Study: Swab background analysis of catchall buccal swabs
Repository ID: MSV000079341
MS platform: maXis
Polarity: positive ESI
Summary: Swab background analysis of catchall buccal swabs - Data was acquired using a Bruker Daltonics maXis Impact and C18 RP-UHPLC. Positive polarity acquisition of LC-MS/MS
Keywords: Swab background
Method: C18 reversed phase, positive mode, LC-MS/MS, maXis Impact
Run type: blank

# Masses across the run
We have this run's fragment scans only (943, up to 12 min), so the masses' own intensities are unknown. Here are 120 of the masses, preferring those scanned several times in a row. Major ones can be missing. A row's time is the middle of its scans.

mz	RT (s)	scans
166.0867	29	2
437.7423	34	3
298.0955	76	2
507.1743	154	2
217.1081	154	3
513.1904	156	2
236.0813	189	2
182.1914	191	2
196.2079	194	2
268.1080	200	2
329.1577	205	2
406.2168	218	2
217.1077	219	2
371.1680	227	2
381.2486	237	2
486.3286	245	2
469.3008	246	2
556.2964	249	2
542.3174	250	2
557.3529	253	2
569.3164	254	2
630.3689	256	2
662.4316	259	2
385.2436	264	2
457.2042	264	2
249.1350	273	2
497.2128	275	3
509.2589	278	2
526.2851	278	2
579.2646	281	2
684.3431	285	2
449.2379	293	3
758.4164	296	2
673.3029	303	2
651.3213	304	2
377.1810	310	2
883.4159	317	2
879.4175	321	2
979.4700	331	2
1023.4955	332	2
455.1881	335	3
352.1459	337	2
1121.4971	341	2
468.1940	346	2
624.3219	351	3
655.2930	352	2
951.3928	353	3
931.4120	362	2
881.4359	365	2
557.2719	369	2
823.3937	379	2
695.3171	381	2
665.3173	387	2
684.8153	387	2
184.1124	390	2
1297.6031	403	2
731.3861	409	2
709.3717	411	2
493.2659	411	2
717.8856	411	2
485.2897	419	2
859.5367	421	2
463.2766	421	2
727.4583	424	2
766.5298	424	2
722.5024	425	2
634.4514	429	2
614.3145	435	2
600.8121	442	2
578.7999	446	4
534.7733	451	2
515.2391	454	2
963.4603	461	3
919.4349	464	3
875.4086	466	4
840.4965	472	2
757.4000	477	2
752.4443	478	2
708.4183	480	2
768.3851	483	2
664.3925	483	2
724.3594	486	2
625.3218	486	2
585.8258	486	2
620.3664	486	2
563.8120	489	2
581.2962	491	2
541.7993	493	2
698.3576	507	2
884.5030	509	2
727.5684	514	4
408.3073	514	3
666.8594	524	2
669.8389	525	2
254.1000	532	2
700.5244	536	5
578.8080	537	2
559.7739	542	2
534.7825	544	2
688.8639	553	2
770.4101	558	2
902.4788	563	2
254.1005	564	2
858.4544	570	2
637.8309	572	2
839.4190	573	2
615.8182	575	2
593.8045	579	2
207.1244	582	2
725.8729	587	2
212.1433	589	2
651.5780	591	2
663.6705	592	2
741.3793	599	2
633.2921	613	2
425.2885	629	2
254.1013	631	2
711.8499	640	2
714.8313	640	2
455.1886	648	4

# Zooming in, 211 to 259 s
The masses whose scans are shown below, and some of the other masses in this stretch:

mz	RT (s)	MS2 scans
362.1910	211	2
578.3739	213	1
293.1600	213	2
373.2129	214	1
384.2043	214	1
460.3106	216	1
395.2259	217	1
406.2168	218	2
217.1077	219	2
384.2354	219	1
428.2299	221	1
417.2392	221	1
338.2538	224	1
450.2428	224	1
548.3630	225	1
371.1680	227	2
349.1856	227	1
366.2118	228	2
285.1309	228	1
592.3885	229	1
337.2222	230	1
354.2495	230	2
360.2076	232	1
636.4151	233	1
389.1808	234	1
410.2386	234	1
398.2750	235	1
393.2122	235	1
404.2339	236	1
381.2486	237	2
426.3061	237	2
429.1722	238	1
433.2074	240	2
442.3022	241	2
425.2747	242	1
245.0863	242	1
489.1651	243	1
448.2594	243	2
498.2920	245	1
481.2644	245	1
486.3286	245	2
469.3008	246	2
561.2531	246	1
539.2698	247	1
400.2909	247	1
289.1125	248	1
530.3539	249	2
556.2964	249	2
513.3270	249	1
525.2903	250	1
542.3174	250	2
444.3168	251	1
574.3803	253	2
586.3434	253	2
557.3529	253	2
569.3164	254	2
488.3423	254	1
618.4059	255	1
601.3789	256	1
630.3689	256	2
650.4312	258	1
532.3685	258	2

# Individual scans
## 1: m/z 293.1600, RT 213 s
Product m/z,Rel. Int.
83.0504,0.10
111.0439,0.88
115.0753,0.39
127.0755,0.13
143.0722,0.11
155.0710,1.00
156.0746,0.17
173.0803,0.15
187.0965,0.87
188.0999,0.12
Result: Likely formula C13H24O7 ([M+H]+, ion C13H25O7+).
Peak formulas, by exact mass: 83.0504: C5H7O+ | 111.0439: C6H7O2+ | 115.0753: C6H11O2+ | 127.0755: C7H11O2+ | 143.0722: C7H11O3+ | 155.0710: C8H11O3+ | 173.0803: C8H13O4+ | 187.0965: C9H15O4+
Possible structures for C13H24O7 [M+H]+ (probability): COC(=O)CCCCC(=O)OCCOCCOCCO (in silico) 0.12 | not listed 0.88

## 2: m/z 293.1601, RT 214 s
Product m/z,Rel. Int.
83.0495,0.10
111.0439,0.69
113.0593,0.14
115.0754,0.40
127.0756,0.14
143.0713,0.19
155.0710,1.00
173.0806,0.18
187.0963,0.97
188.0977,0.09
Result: Likely formula C13H24O7 ([M+H]+, ion C13H25O7+).
Peak formulas, by exact mass: 83.0495: C5H7O+ | 111.0439: C6H7O2+ | 113.0593: C6H9O2+ | 115.0754: C6H11O2+ | 127.0756: C7H11O2+ | 143.0713: C7H11O3+ | 155.0710: C8H11O3+ | 173.0806: C8H13O4+ | 187.0963: C9H15O4+
Possible structures for C13H24O7 [M+H]+ (probability): COC(=O)CCCCC(=O)OCCOCCOCCO (in silico) 0.12 | not listed 0.88

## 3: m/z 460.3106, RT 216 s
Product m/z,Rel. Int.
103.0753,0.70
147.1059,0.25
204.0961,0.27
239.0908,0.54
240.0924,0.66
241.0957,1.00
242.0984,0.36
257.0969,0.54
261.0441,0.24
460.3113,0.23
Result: Ion formula probably C20H46NO10+. This scan alone may not settle the call.

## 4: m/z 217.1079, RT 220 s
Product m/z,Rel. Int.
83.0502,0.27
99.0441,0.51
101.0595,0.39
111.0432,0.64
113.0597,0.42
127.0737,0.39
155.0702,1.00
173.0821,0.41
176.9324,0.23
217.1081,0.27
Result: Ion formula probably C10H17O5+. May be an in-source fragment.
Peak formulas, by exact mass: 83.0502: C5H7O+ | 99.0441: C5H7O2+ | 101.0595: C5H9O2+ | 111.0432: C6H7O2+ | 113.0597: C6H9O2+ | 127.0737: C7H11O2+ (loss of C3H6O3) | 155.0702: C8H11O3+ (loss of C2H6O2) | 173.0821: C8H13O4+ (loss of C2H4O) | 217.1081: C10H17O5+ precursor

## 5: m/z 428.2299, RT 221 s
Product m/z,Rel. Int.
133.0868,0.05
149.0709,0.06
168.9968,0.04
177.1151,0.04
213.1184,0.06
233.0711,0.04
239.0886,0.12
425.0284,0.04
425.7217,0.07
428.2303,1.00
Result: No formula scored well. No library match.

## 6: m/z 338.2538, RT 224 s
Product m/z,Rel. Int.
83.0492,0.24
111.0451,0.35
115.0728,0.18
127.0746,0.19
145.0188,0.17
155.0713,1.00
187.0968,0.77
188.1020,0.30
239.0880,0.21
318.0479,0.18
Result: No formula scored well. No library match.

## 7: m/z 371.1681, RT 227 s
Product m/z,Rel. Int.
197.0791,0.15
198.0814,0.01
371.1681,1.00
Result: Composition C16H28NaO8+; not identified further. This ion alone may not settle the call.

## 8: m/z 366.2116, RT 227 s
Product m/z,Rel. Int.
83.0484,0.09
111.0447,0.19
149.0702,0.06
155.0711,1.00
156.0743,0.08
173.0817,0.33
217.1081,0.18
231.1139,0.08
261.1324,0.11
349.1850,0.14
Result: Likely formula C16H28O8 ([M+NH4]+, ion C16H32NO8+).
Peak formulas, by exact mass: 83.0484: C5H7O+ | 111.0447: C6H7O2+ | 155.0711: C8H11O3+ | 173.0817: C8H13O4+ | 217.1081: C10H17O5+ | 261.1324: C12H21O6+ | 349.1850: C16H29O8+ (loss of NH3)

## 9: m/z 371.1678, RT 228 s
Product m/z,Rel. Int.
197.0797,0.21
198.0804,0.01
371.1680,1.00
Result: Comes out with scan 8, and the two masses fit one molecule, C16H28O8, as [M+NH4]+ there and [M+Na]+ here. That would make the ion C16H28NaO8+.

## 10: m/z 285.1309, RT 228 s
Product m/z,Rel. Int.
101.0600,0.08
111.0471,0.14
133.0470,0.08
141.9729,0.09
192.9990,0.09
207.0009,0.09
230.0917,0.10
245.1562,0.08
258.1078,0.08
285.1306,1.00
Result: Composition C12H22NaO6+; not identified further. This ion alone may not settle the call.

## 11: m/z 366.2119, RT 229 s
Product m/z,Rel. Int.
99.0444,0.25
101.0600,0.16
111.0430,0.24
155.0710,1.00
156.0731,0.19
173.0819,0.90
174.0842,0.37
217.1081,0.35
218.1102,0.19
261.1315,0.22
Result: Likely formula C16H28O8 ([M+NH4]+, ion C16H32NO8+).
Peak formulas, by exact mass: 99.0444: C5H7O2+ | 101.0600: C5H9O2+ | 111.0430: C6H7O2+ | 155.0710: C8H11O3+ | 173.0819: C8H13O4+ | 217.1081: C10H17O5+ | 261.1315: C12H21O6+

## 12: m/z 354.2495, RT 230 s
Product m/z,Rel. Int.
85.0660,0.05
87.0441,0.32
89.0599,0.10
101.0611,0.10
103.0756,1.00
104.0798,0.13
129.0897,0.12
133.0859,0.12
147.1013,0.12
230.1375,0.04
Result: Likely formula C16H32O7 ([M+NH4]+, ion C16H36NO7+). Likely class: Organooxygen compounds.
Peak formulas, by exact mass: 85.0660: C5H9O+ | 87.0441: C4H7O2+ | 89.0599: C4H9O2+ | 101.0611: C5H9O2+ | 103.0756: C5H11O2+ | 129.0897: C7H13O2+ | 133.0859: C6H13O3+

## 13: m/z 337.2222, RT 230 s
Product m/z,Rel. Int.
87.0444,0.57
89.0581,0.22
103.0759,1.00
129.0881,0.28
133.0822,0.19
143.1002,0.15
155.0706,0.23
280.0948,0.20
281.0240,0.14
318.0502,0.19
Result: Elutes with scan 12, and the two masses fit one molecule, C16H32O7, as [M+NH4]+ there and [M+H]+ here. The ion is then C16H33O7+.

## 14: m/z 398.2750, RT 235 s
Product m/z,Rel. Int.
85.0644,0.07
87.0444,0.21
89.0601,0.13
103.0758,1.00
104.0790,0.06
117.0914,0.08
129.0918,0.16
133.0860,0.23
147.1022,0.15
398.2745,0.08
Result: Tentatively C=CCOCCOCCOCCOCCOCCOCCOCCOC (C18H36O8, [M+NH4]+). Likely class: Organooxygen compounds.
Peak formulas, by exact mass: 85.0644: C5H9O+ | 87.0444: C4H7O2+ | 89.0601: C4H9O2+ | 103.0758: C5H11O2+ | 117.0914: C6H13O2+ | 129.0918: C7H13O2+ | 133.0860: C6H13O3+ | 398.2745: C18H40NO8+ precursor
Possible structures for C18H36O8 [M+NH4]+ (probability): C=CCOCCOCCOCCOCCOCCOCCOCCOC 0.66 | not listed 0.34

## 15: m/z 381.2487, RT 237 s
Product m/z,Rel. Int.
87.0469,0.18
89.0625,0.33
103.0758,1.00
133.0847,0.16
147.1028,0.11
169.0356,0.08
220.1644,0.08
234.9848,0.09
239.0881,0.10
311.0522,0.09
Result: Appears at about the same time as scan 14, and the two masses fit one molecule, C18H36O8, as [M+NH4]+ there and [M+H]+ here. So this ion is probably C18H37O8+.
Peak formulas, by exact mass: 103.0758: C5H11O2+ | 133.0847: C6H13O3+ | 169.0356: C4H9O7+

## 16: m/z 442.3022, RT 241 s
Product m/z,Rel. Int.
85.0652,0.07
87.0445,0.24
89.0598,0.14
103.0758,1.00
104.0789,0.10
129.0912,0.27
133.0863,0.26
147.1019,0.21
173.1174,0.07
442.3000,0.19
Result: Likely formula C20H40O9 ([M+NH4]+, ion C20H44NO9+). Likely class: Organooxygen compounds.
Peak formulas, by exact mass: 85.0652: C5H9O+ | 87.0445: C4H7O2+ | 89.0598: C4H9O2+ | 103.0758: C5H11O2+ | 129.0912: C7H13O2+ | 133.0863: C6H13O3+ | 173.1174: C9H17O3+ | 442.3000: C20H44NO9+ precursor
Possible structures for C20H40O9 [M+NH4]+ (probability): C=CCOCCOCCOCCOCCOCCOCCOCCOCCOC 0.44 | COCCOCCOCCOCCOCCOCCOCCC(=O)OC(C)(C)C 0.04 | C=C(C)OCCOCCOCCOCCOCCOCCOCCOCCOC (in silico) 0.03 | not listed 0.49

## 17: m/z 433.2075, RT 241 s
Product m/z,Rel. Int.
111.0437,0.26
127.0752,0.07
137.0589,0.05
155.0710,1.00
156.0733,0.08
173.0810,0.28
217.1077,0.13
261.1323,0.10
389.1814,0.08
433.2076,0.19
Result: Tentatively 1,4,7,14,17,20-hexaoxacyclohexacosane-8,13,21,26-tetrone, O=C1CCCCC(=O)OCCOCCOC(=O)CCCCC(=O)OCCOCCO1 or a related isomer (C20H32O10, [M+H]+). Likely class: Carboxylic acids and derivatives.
Peak formulas, by exact mass: 111.0437: C6H7O2+ | 127.0752: C7H11O2+ | 137.0589: C8H9O2+ | 155.0710: C8H11O3+ | 173.0810: C8H13O4+ | 217.1077: C10H17O5+ | 261.1323: C12H21O6+ | 389.1814: C18H29O9+ (loss of C2H4O) | 433.2076: C20H33O10+ precursor
Possible structures for C20H32O10 [M+H]+ (probability): 1,4,7,14,17,20-hexaoxacyclohexacosane-8,13,21,26-tetrone, O=C1CCCCC(=O)OCCOCCOC(=O)CCCCC(=O)OCCOCCO1 0.38 | not listed 0.62

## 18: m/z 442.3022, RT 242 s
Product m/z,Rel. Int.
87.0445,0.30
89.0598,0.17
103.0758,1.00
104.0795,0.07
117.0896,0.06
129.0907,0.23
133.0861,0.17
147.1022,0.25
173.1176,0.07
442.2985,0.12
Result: Likely formula C20H40O9 ([M+NH4]+, ion C20H44NO9+). Likely class: Organooxygen compounds.
Peak formulas, by exact mass: 87.0445: C4H7O2+ | 89.0598: C4H9O2+ | 103.0758: C5H11O2+ | 117.0896: C6H13O2+ | 129.0907: C7H13O2+ | 133.0861: C6H13O3+ | 173.1176: C9H17O3+ | 442.2985: C20H44NO9+ precursor
Possible structures for C20H40O9 [M+NH4]+ (probability): C=CCOCCOCCOCCOCCOCCOCCOCCOCCOC 0.44 | COCCOCCOCCOCCOCCOCCOCCC(=O)OC(C)(C)C 0.04 | C=C(C)OCCOCCOCCOCCOCCOCCOCCOCCOC (in silico) 0.03 | not listed 0.49

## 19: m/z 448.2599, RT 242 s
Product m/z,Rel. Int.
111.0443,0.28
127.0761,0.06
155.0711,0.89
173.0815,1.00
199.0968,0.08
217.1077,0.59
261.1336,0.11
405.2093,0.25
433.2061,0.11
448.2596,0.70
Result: Tentative formulas, best first: C25H39NO4P+, score 0.51. The first would be C25H38NO4P as [M+H]+. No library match.

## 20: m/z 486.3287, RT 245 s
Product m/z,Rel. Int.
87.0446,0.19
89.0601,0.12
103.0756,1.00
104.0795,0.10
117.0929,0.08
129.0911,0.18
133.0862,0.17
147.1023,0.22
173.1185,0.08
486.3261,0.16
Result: Tentatively C=CCOCCOCCOCCOCCOCCOCCOCCOCCOCCOC (C22H44O10, [M+NH4]+). Likely class: Organooxygen compounds.
Peak formulas, by exact mass: 87.0446: C4H7O2+ | 89.0601: C4H9O2+ | 103.0756: C5H11O2+ | 117.0929: C6H13O2+ | 129.0911: C7H13O2+ | 133.0862: C6H13O3+ | 173.1185: C9H17O3+ | 486.3261: C22H48NO10+ precursor
Possible structures for C22H44O10 [M+NH4]+ (probability): C=CCOCCOCCOCCOCCOCCOCCOCCOCCOCCOC 0.60 | not listed 0.40

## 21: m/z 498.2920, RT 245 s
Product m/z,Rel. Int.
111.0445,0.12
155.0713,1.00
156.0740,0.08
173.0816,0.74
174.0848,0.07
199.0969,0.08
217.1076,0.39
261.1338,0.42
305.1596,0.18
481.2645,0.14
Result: Likely formula C22H40O11 ([M+NH4]+, ion C22H44NO11+). Likely class: Carboxylic acids and derivatives.
Peak formulas, by exact mass: 111.0445: C6H7O2+ | 155.0713: C8H11O3+ | 173.0816: C8H13O4+ | 199.0969: C10H15O4+ | 217.1076: C10H17O5+ | 261.1338: C12H21O6+ | 305.1596: C14H25O7+ | 481.2645: C22H41O11+ (loss of NH3)

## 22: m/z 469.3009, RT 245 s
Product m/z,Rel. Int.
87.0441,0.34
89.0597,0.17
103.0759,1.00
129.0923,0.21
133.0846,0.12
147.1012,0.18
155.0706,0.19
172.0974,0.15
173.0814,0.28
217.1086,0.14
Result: Elutes with scan 20, and together they fit one molecule, C22H44O10, as [M+NH4]+ there and [M+H]+ here. So this ion is probably C22H45O10+.
Peak formulas, by exact mass: 87.0441: C4H7O2+ | 89.0597: C4H9O2+ | 103.0759: C5H11O2+ | 129.0923: C7H13O2+ | 133.0846: C6H13O3+ | 155.0706: C8H11O3+ | 173.0814: C8H13O4+ | 217.1086: C10H17O5+

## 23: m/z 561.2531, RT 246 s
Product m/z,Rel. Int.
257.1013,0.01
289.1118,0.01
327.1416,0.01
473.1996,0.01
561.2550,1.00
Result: Likely formula C24H42O13 ([M+Na]+, ion C24H42NaO13+). Likely class: Carboxylic acids and derivatives. This ion alone may not settle the call.
Peak formulas, by exact mass: 289.1118: C9H21O10+ | 561.2550: C24H42NaO13+ precursor

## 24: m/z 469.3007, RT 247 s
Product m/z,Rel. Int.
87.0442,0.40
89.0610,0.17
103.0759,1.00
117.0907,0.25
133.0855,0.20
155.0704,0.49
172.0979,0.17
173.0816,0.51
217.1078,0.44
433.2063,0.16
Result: Appears at about the same time as scan 20, and together they fit one molecule, C22H44O10, as [M+NH4]+ there and [M+H]+ here. So this ion is probably C22H45O10+.
Peak formulas, by exact mass: 87.0442: C4H7O2+ | 89.0610: C4H9O2+ | 103.0759: C5H11O2+ | 117.0907: C6H13O2+ | 133.0855: C6H13O3+ | 155.0704: C8H11O3+ | 173.0816: C8H13O4+ | 217.1078: C10H17O5+

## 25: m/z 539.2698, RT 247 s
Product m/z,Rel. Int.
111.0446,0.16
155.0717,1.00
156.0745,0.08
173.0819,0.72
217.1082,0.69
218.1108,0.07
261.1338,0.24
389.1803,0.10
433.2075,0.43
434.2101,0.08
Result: Comes out with scan 23, and together they fit one molecule, C24H42O13, as [M+Na]+ there and [M+H]+ here. The ion is then C24H43O13+.
Peak formulas, by exact mass: 111.0446: C6H7O2+ | 155.0717: C8H11O3+ | 173.0819: C8H13O4+ | 217.1082: C10H17O5+ | 261.1338: C12H21O6+ | 389.1803: C18H29O9+ | 433.2075: C20H33O10+
Possible structures for C24H42O13 [M+H]+ (probability): O=C(CCCCC(=O)OCCOCCOC(=O)CCCCC(=O)OCCOCCO)OCCOCCO (in silico) 0.13 | not listed 0.87

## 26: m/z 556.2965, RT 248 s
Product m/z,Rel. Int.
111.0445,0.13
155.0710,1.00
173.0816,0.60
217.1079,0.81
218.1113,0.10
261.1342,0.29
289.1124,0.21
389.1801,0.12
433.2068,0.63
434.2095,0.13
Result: Appears at about the same time as scan 23, and the two masses fit one molecule, C24H42O13, as [M+Na]+ there and [M+NH4]+ here. So this ion is probably C24H46NO13+.
Peak formulas, by exact mass: 111.0445: C6H7O2+ | 155.0710: C8H11O3+ | 173.0816: C8H13O4+ | 217.1079: C10H17O5+ | 261.1342: C12H21O6+ | 289.1124: C9H21O10+
Possible structures for C24H42O13 [M+NH4]+ (probability): O=C(CCCCC(=O)OCCOCCOC(=O)CCCCC(=O)OCCOCCO)OCCOCCO (in silico) 0.18 | not listed 0.82

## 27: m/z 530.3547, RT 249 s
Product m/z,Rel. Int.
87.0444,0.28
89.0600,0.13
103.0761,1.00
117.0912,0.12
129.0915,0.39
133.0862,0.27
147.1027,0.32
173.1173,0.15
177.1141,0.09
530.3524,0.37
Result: Tentatively C=CCOCCOCCOCCOCCOCCOCCOCCOCCOCCOCCOC (C24H48O11, [M+NH4]+).
Peak formulas, by exact mass: 87.0444: C4H7O2+ | 89.0600: C4H9O2+ | 103.0761: C5H11O2+ | 117.0912: C6H13O2+ | 129.0915: C7H13O2+ | 133.0862: C6H13O3+ | 173.1173: C9H17O3+ | 177.1141: C8H17O4+ | 530.3524: C24H52NO11+ precursor
Possible structures for C24H48O11 [M+NH4]+ (probability): C=CCOCCOCCOCCOCCOCCOCCOCCOCCOCCOCCOC 0.51 | C=COCCCOCCOCCOCCOCCOCCOCCOCCOCCOCCOC 0.03 | not listed 0.46

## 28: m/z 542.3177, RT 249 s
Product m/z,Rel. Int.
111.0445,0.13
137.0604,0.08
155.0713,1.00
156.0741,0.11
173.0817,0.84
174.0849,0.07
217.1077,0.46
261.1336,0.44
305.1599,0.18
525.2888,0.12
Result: Likely formula C24H44O12 ([M+NH4]+, ion C24H48NO12+). Likely class: Carboxylic acids and derivatives.
Peak formulas, by exact mass: 111.0445: C6H7O2+ | 137.0604: C8H9O2+ | 155.0713: C8H11O3+ | 173.0817: C8H13O4+ | 217.1077: C10H17O5+ | 261.1336: C12H21O6+ | 305.1599: C14H25O7+ | 525.2888: C24H45O12+ (loss of NH3)

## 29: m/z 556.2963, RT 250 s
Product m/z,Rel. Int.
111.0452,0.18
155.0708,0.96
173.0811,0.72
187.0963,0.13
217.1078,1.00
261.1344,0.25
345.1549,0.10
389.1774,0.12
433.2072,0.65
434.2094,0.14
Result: Comes out with scan 23, and the two masses fit one molecule, C24H42O13, as [M+Na]+ there and [M+NH4]+ here. So this ion is probably C24H46NO13+.
Peak formulas, by exact mass: 111.0452: C6H7O2+ | 155.0708: C8H11O3+ | 173.0811: C8H13O4+ | 187.0963: C9H15O4+ | 217.1078: C10H17O5+ | 261.1344: C12H21O6+
Possible structures for C24H42O13 [M+NH4]+ (probability): O=C(CCCCC(=O)OCCOCCOC(=O)CCCCC(=O)OCCOCCO)OCCOCCO (in silico) 0.18 | not listed 0.82

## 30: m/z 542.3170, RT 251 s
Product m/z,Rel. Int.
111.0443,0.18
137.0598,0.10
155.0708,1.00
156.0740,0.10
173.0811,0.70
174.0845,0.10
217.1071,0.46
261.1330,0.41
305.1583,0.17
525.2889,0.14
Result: Likely formula C24H44O12 ([M+NH4]+, ion C24H48NO12+). Likely class: Carboxylic acids and derivatives.
Peak formulas, by exact mass: 111.0443: C6H7O2+ | 137.0598: C8H9O2+ | 155.0708: C8H11O3+ | 173.0811: C8H13O4+ | 217.1071: C10H17O5+ | 261.1330: C12H21O6+ | 305.1583: C14H25O7+ | 525.2889: C24H45O12+ (loss of NH3)

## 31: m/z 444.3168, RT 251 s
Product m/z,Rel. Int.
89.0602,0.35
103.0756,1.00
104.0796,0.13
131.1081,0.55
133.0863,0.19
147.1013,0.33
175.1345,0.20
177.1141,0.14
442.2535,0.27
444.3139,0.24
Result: Likely formula C20H42O9 ([M+NH4]+, ion C20H46NO9+). Likely class: Organooxygen compounds.
Peak formulas, by exact mass: 89.0602: C4H9O2+ | 103.0756: C5H11O2+ | 131.1081: C7H15O2+ | 133.0863: C6H13O3+ | 175.1345: C9H19O3+ | 177.1141: C8H17O4+ | 444.3139: C20H46NO9+ precursor
Possible structures for C20H42O9 [M+NH4]+ (probability): CCCOCCOCCOCCOCCOCCOCCOCCOCCOC 0.35 | COCCOCCOCCOCCOCCOCCOCCOCCOC(C)C 0.08 | not listed 0.57

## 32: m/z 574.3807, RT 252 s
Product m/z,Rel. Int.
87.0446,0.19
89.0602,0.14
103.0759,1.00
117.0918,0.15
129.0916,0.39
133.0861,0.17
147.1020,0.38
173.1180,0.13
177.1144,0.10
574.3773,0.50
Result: Likely formula C26H52O12 ([M+NH4]+, ion C26H56NO12+). Likely class: Organooxygen compounds. This scan alone may not settle the call.
Peak formulas, by exact mass: 87.0446: C4H7O2+ | 89.0602: C4H9O2+ | 103.0759: C5H11O2+ | 117.0918: C6H13O2+ | 129.0916: C7H13O2+ | 133.0861: C6H13O3+ | 173.1180: C9H17O3+ | 574.3773: C26H56NO12+ precursor
Possible structures for C26H52O12 [M+NH4]+ (probability): C=CCOCCOCCOCCOCCOCCOCCOCCOCCOCCOCCOCCOC 0.45 | COCCOCCOCCOCCOCCOCCOCCOCCOCCOCCOC1CCCCO1 0.06 | COCCOCCOCCOCCOCCOCCOCCOCCOCCOCCC(=O)OC(C)(C)C 0.04 | not listed 0.45

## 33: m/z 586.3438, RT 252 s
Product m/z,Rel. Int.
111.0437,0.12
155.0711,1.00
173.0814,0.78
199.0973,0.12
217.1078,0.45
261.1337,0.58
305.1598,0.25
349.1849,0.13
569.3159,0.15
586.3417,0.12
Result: Likely formula C26H48O13 ([M+NH4]+, ion C26H52NO13+).
Peak formulas, by exact mass: 111.0437: C6H7O2+ | 155.0711: C8H11O3+ | 173.0814: C8H13O4+ | 199.0973: C10H15O4+ | 217.1078: C10H17O5+ | 261.1337: C12H21O6+ | 305.1598: C14H25O7+ | 349.1849: C16H29O8+ | 569.3159: C26H49O13+ (loss of NH3) | 586.3417: C26H52NO13+ precursor

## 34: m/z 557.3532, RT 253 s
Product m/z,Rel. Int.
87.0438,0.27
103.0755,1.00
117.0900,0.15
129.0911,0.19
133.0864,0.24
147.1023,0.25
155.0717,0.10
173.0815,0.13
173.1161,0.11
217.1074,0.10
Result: Elutes with scan 32, and together they fit one molecule, C26H52O12, as [M+NH4]+ there and [M+H]+ here. Tentatively C=CCOCCOCCOCCOCCOCCOCCOCCOCCOCCOCCOCCOC (C26H52O12, [M+H]+).
Peak formulas, by exact mass: 87.0438: C4H7O2+ | 103.0755: C5H11O2+ | 117.0900: C6H13O2+ | 129.0911: C7H13O2+ | 133.0864: C6H13O3+ | 155.0717: C8H11O3+ | 173.0815: C8H13O4+ | 173.1161: C9H17O3+ | 217.1074: C10H17O5+
Possible structures for C26H52O12 [M+H]+ (probability): C=CCOCCOCCOCCOCCOCCOCCOCCOCCOCCOCCOCCOC 0.57 | COCCOCCOCCOCCOCCOCCOCCOCCOCCOCCOC1CCCCO1 0.06 | C=COCCCOCCOCCOCCOCCOCCOCCOCCOCCOCCOCCOC 0.03 | not listed 0.34

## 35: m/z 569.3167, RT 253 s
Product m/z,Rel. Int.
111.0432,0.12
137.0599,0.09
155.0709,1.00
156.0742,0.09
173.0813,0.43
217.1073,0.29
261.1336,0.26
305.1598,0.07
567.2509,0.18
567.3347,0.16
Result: Appears at about the same time as scan 33, and the two masses fit one molecule, C26H48O13, as [M+NH4]+ there and [M+H]+ here. So this ion is probably C26H49O13+.
Peak formulas, by exact mass: 111.0432: C6H7O2+ | 137.0599: C8H9O2+ | 155.0709: C8H11O3+ | 173.0813: C8H13O4+ | 217.1073: C10H17O5+ | 261.1336: C12H21O6+ | 305.1598: C14H25O7+

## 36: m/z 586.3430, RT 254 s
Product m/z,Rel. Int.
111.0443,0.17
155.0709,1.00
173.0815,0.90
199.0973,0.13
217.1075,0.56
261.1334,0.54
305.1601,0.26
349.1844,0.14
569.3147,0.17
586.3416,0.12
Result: Likely formula C26H48O13 ([M+NH4]+, ion C26H52NO13+).
Peak formulas, by exact mass: 111.0443: C6H7O2+ | 155.0709: C8H11O3+ | 173.0815: C8H13O4+ | 199.0973: C10H15O4+ | 217.1075: C10H17O5+ | 261.1334: C12H21O6+ | 305.1601: C14H25O7+ | 349.1844: C16H29O8+ | 569.3147: C26H49O13+ (loss of NH3) | 586.3416: C26H52NO13+ precursor

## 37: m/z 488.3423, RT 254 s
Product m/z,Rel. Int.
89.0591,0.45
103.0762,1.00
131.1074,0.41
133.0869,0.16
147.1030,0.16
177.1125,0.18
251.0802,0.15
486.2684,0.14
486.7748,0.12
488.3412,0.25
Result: Likely formula C22H46O10 ([M+NH4]+, ion C22H50NO10+). Likely class: Organooxygen compounds.
Peak formulas, by exact mass: 89.0591: C4H9O2+ | 103.0762: C5H11O2+ | 131.1074: C7H15O2+ | 133.0869: C6H13O3+ | 177.1125: C8H17O4+ | 488.3412: C22H50NO10+ precursor
Possible structures for C22H46O10 [M+NH4]+ (probability): CCCOCCOCCOCCOCCOCCOCCOCCOCCOCCOC 0.49 | COCCOCCOCCOCCOCCOCCOCCOCCOCCOC(C)C 0.14 | not listed 0.37

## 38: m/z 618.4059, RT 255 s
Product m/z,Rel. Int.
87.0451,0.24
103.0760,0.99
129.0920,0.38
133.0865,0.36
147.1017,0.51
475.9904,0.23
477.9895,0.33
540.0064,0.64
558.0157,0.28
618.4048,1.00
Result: Likely formula C28H56O13 ([M+NH4]+, ion C28H60NO13+).
Peak formulas, by exact mass: 87.0451: C4H7O2+ | 103.0760: C5H11O2+ | 129.0920: C7H13O2+ | 133.0865: C6H13O3+ | 618.4048: C28H60NO13+ precursor
Possible structures for C28H56O13 [M+NH4]+ (probability): C=CCOCCOCCOCCOCCOCCOCCOCCOCCOCCOCCOCCOCCOC 0.25 | not listed 0.75

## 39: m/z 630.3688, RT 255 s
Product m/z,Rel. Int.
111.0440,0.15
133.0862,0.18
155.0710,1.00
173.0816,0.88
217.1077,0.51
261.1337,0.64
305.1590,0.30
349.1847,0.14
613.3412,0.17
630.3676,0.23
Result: Likely formula C28H52O14 ([M+NH4]+, ion C28H56NO14+).
Peak formulas, by exact mass: 111.0440: C6H7O2+ | 133.0862: C6H13O3+ | 155.0710: C8H11O3+ | 173.0816: C8H13O4+ | 217.1077: C10H17O5+ | 261.1337: C12H21O6+ | 305.1590: C14H25O7+ | 349.1847: C16H29O8+ | 613.3412: C28H53O14+ (loss of NH3) | 630.3676: C28H56NO14+ precursor

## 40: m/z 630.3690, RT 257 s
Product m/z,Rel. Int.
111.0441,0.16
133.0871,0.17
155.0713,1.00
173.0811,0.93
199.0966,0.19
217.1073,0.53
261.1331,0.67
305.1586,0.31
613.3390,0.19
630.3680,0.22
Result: Likely formula C28H52O14 ([M+NH4]+, ion C28H56NO14+).
Peak formulas, by exact mass: 111.0441: C6H7O2+ | 133.0871: C6H13O3+ | 155.0713: C8H11O3+ | 173.0811: C8H13O4+ | 199.0966: C10H15O4+ | 217.1073: C10H17O5+ | 261.1331: C12H21O6+ | 305.1586: C14H25O7+ | 613.3390: C28H53O14+ (loss of NH3) | 630.3680: C28H56NO14+ precursor

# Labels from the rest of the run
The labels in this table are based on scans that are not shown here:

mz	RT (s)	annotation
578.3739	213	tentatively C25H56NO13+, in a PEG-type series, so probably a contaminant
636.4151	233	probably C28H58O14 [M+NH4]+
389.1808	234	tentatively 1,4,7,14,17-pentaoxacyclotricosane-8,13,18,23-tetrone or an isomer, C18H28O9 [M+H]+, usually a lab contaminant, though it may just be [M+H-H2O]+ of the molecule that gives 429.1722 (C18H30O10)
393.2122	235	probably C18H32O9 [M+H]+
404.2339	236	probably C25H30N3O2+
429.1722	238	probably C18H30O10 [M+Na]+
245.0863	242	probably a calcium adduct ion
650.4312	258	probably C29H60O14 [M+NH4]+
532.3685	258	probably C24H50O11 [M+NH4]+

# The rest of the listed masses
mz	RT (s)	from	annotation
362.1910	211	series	likely a PEG-type polymer or detergent, one of a series 44.026 Da apart in neutral mass
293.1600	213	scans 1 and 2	probably C13H24O7 [M+H]+
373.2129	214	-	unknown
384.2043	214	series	likely a PEG-type polymer or detergent, one of a series 44.026 Da apart in neutral mass
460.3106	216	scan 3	tentatively C20H46NO10+
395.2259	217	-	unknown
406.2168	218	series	likely a PEG-type polymer or detergent, one of a series 44.026 Da apart in neutral mass
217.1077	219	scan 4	tentatively C10H17O5+
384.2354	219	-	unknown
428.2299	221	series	likely a PEG-type polymer or detergent, one of a series 44.026 Da apart in neutral mass
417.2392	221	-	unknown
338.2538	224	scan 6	unknown
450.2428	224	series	likely a PEG-type polymer or detergent, one of a series 44.026 Da apart in neutral mass
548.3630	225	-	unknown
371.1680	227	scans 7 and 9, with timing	probably [M+Na]+ of the molecule that gives 366.2118 (C16H28O8)
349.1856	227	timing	probably [M+H]+ of the molecule that gives 366.2118 (C16H28O8)
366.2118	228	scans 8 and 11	probably C16H28O8 [M+NH4]+
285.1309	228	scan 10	probably C12H22NaO6+
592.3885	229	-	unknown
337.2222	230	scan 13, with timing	probably [M+H]+ of the molecule that gives 354.2495 (C16H32O7), in a PEG-type series, so probably a contaminant
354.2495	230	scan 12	probably C16H32O7 [M+NH4]+, in a PEG-type series, so probably a contaminant
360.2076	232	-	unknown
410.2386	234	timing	probably [M+NH4]+ of the molecule that gives 393.2122 (C18H32O9)
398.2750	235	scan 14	tentatively C=CCOCCOCCOCCOCCOCCOCCOCCOC, C18H36O8 [M+NH4]+, usually a lab contaminant
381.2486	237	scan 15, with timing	probably [M+H]+ of the molecule that gives 398.2750 (tentatively C=CCOCCOCCOCCOCCOCCOCCOCCOC), usually a lab contaminant
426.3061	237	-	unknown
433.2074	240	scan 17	tentatively 1,4,7,14,17,20-hexaoxacyclohexacosane-8,13,21,26-tetrone or an isomer, C20H32O10 [M+H]+, usually a lab contaminant
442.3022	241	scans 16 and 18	probably C20H40O9 [M+NH4]+, in a PEG-type series, so probably a contaminant
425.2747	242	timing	probably [M+H]+ of the molecule that gives 442.3022 (C20H40O9), in a PEG-type series, so probably a contaminant
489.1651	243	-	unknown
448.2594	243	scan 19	unknown
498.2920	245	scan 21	probably C22H40O11 [M+NH4]+, in a PEG-type series, so probably a contaminant
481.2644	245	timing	probably [M+H]+ of the molecule that gives 498.2920 (C22H40O11), in a PEG-type series, so probably a contaminant
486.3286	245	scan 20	tentatively C=CCOCCOCCOCCOCCOCCOCCOCCOCCOCCOC, C22H44O10 [M+NH4]+, usually a lab contaminant
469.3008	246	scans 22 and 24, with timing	probably [M+H]+ of the molecule that gives 486.3286 (tentatively C=CCOCCOCCOCCOCCOCCOCCOCCOCCOCCOC), usually a lab contaminant
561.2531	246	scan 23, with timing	probably [M+Na]+ of the molecule that gives 539.2698 (C24H42O13)
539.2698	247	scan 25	probably C24H42O13 [M+H]+
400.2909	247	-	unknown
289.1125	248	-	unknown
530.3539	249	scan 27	tentatively C=CCOCCOCCOCCOCCOCCOCCOCCOCCOCCOCCOC, C24H48O11 [M+NH4]+, usually a lab contaminant
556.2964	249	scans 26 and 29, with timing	probably [M+NH4]+ of the molecule that gives 539.2698 (C24H42O13)
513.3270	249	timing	probably [M+H]+ of the molecule that gives 530.3539 (tentatively C=CCOCCOCCOCCOCCOCCOCCOCCOCCOCCOCCOC), usually a lab contaminant
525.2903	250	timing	probably [M+H]+ of the molecule that gives 542.3174 (C24H44O12), in a PEG-type series, so probably a contaminant
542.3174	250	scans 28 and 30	probably C24H44O12 [M+NH4]+, in a PEG-type series, so probably a contaminant
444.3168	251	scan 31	probably C20H42O9 [M+NH4]+
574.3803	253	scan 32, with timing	probably [M+NH4]+ of the molecule that gives 557.3529 (tentatively C=CCOCCOCCOCCOCCOCCOCCOCCOCCOCCOCCOCCOC), usually a lab contaminant
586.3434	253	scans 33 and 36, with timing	probably [M+NH4]+ of the molecule that gives 569.3164 (C26H48O13)
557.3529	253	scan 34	tentatively C=CCOCCOCCOCCOCCOCCOCCOCCOCCOCCOCCOCCOC, C26H52O12 [M+H]+, usually a lab contaminant
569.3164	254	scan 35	probably C26H48O13 [M+H]+
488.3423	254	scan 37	probably C22H46O10 [M+NH4]+
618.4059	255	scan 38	probably C28H56O13 [M+NH4]+, in a PEG-type series, so probably a contaminant
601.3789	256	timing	probably [M+H]+ of the molecule that gives 618.4059 (C28H56O13), in a PEG-type series, so probably a contaminant
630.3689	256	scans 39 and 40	probably C28H52O14 [M+NH4]+, in a PEG-type series, so probably a contaminant

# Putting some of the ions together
- At 228 s, 3 masses probably come from one molecule, C16H28O8: 366.2118 [M+NH4]+, 349.1856 [M+H]+ and 371.1680 [M+Na]+.
- At 230 s, 2 masses probably come from one molecule, C16H32O7, in a PEG-type series, so probably a contaminant: 354.2495 [M+NH4]+ and 337.2222 [M+H]+.
- At 235 s, 2 masses probably come from one molecule, tentatively C=CCOCCOCCOCCOCCOCCOCCOCCOC (C18H36O8), usually a lab contaminant: 398.2750 [M+NH4]+ and 381.2486 [M+H]+.
- At 235 s, 2 masses probably come from one molecule, C18H32O9: 393.2122 [M+H]+ and 410.2386 [M+NH4]+.
- At 241 s, 2 masses probably come from one molecule, C20H40O9, in a PEG-type series, so probably a contaminant: 442.3022 [M+NH4]+ and 425.2747 [M+H]+.
- At 245 s, 2 masses probably come from one molecule, C22H40O11, in a PEG-type series, so probably a contaminant: 498.2920 [M+NH4]+ and 481.2644 [M+H]+.
- At 245 s, 2 masses probably come from one molecule, tentatively C=CCOCCOCCOCCOCCOCCOCCOCCOCCOCCOC (C22H44O10), usually a lab contaminant: 486.3286 [M+NH4]+ and 469.3008 [M+H]+.
- At 247 s, 3 masses probably come from one molecule, C24H42O13: 539.2698 [M+H]+, 561.2531 [M+Na]+ and 556.2964 [M+NH4]+.
- At 249 s, 2 masses probably come from one molecule, tentatively C=CCOCCOCCOCCOCCOCCOCCOCCOCCOCCOCCOC (C24H48O11), usually a lab contaminant: 530.3539 [M+NH4]+ and 513.3270 [M+H]+.
- At 250 s, 2 masses probably come from one molecule, C24H44O12, in a PEG-type series, so probably a contaminant: 542.3174 [M+NH4]+ and 525.2903 [M+H]+.
- At 253 s, 2 masses probably come from one molecule, tentatively C=CCOCCOCCOCCOCCOCCOCCOCCOCCOCCOCCOCCOC (C26H52O12), usually a lab contaminant: 557.3529 [M+H]+ and 574.3803 [M+NH4]+.
- At 254 s, 2 masses probably come from one molecule, C26H48O13: 569.3164 [M+H]+ and 586.3434 [M+NH4]+.
- At 255 s, 2 masses probably come from one molecule, C28H56O13, in a PEG-type series, so probably a contaminant: 618.4059 [M+NH4]+ and 601.3789 [M+H]+.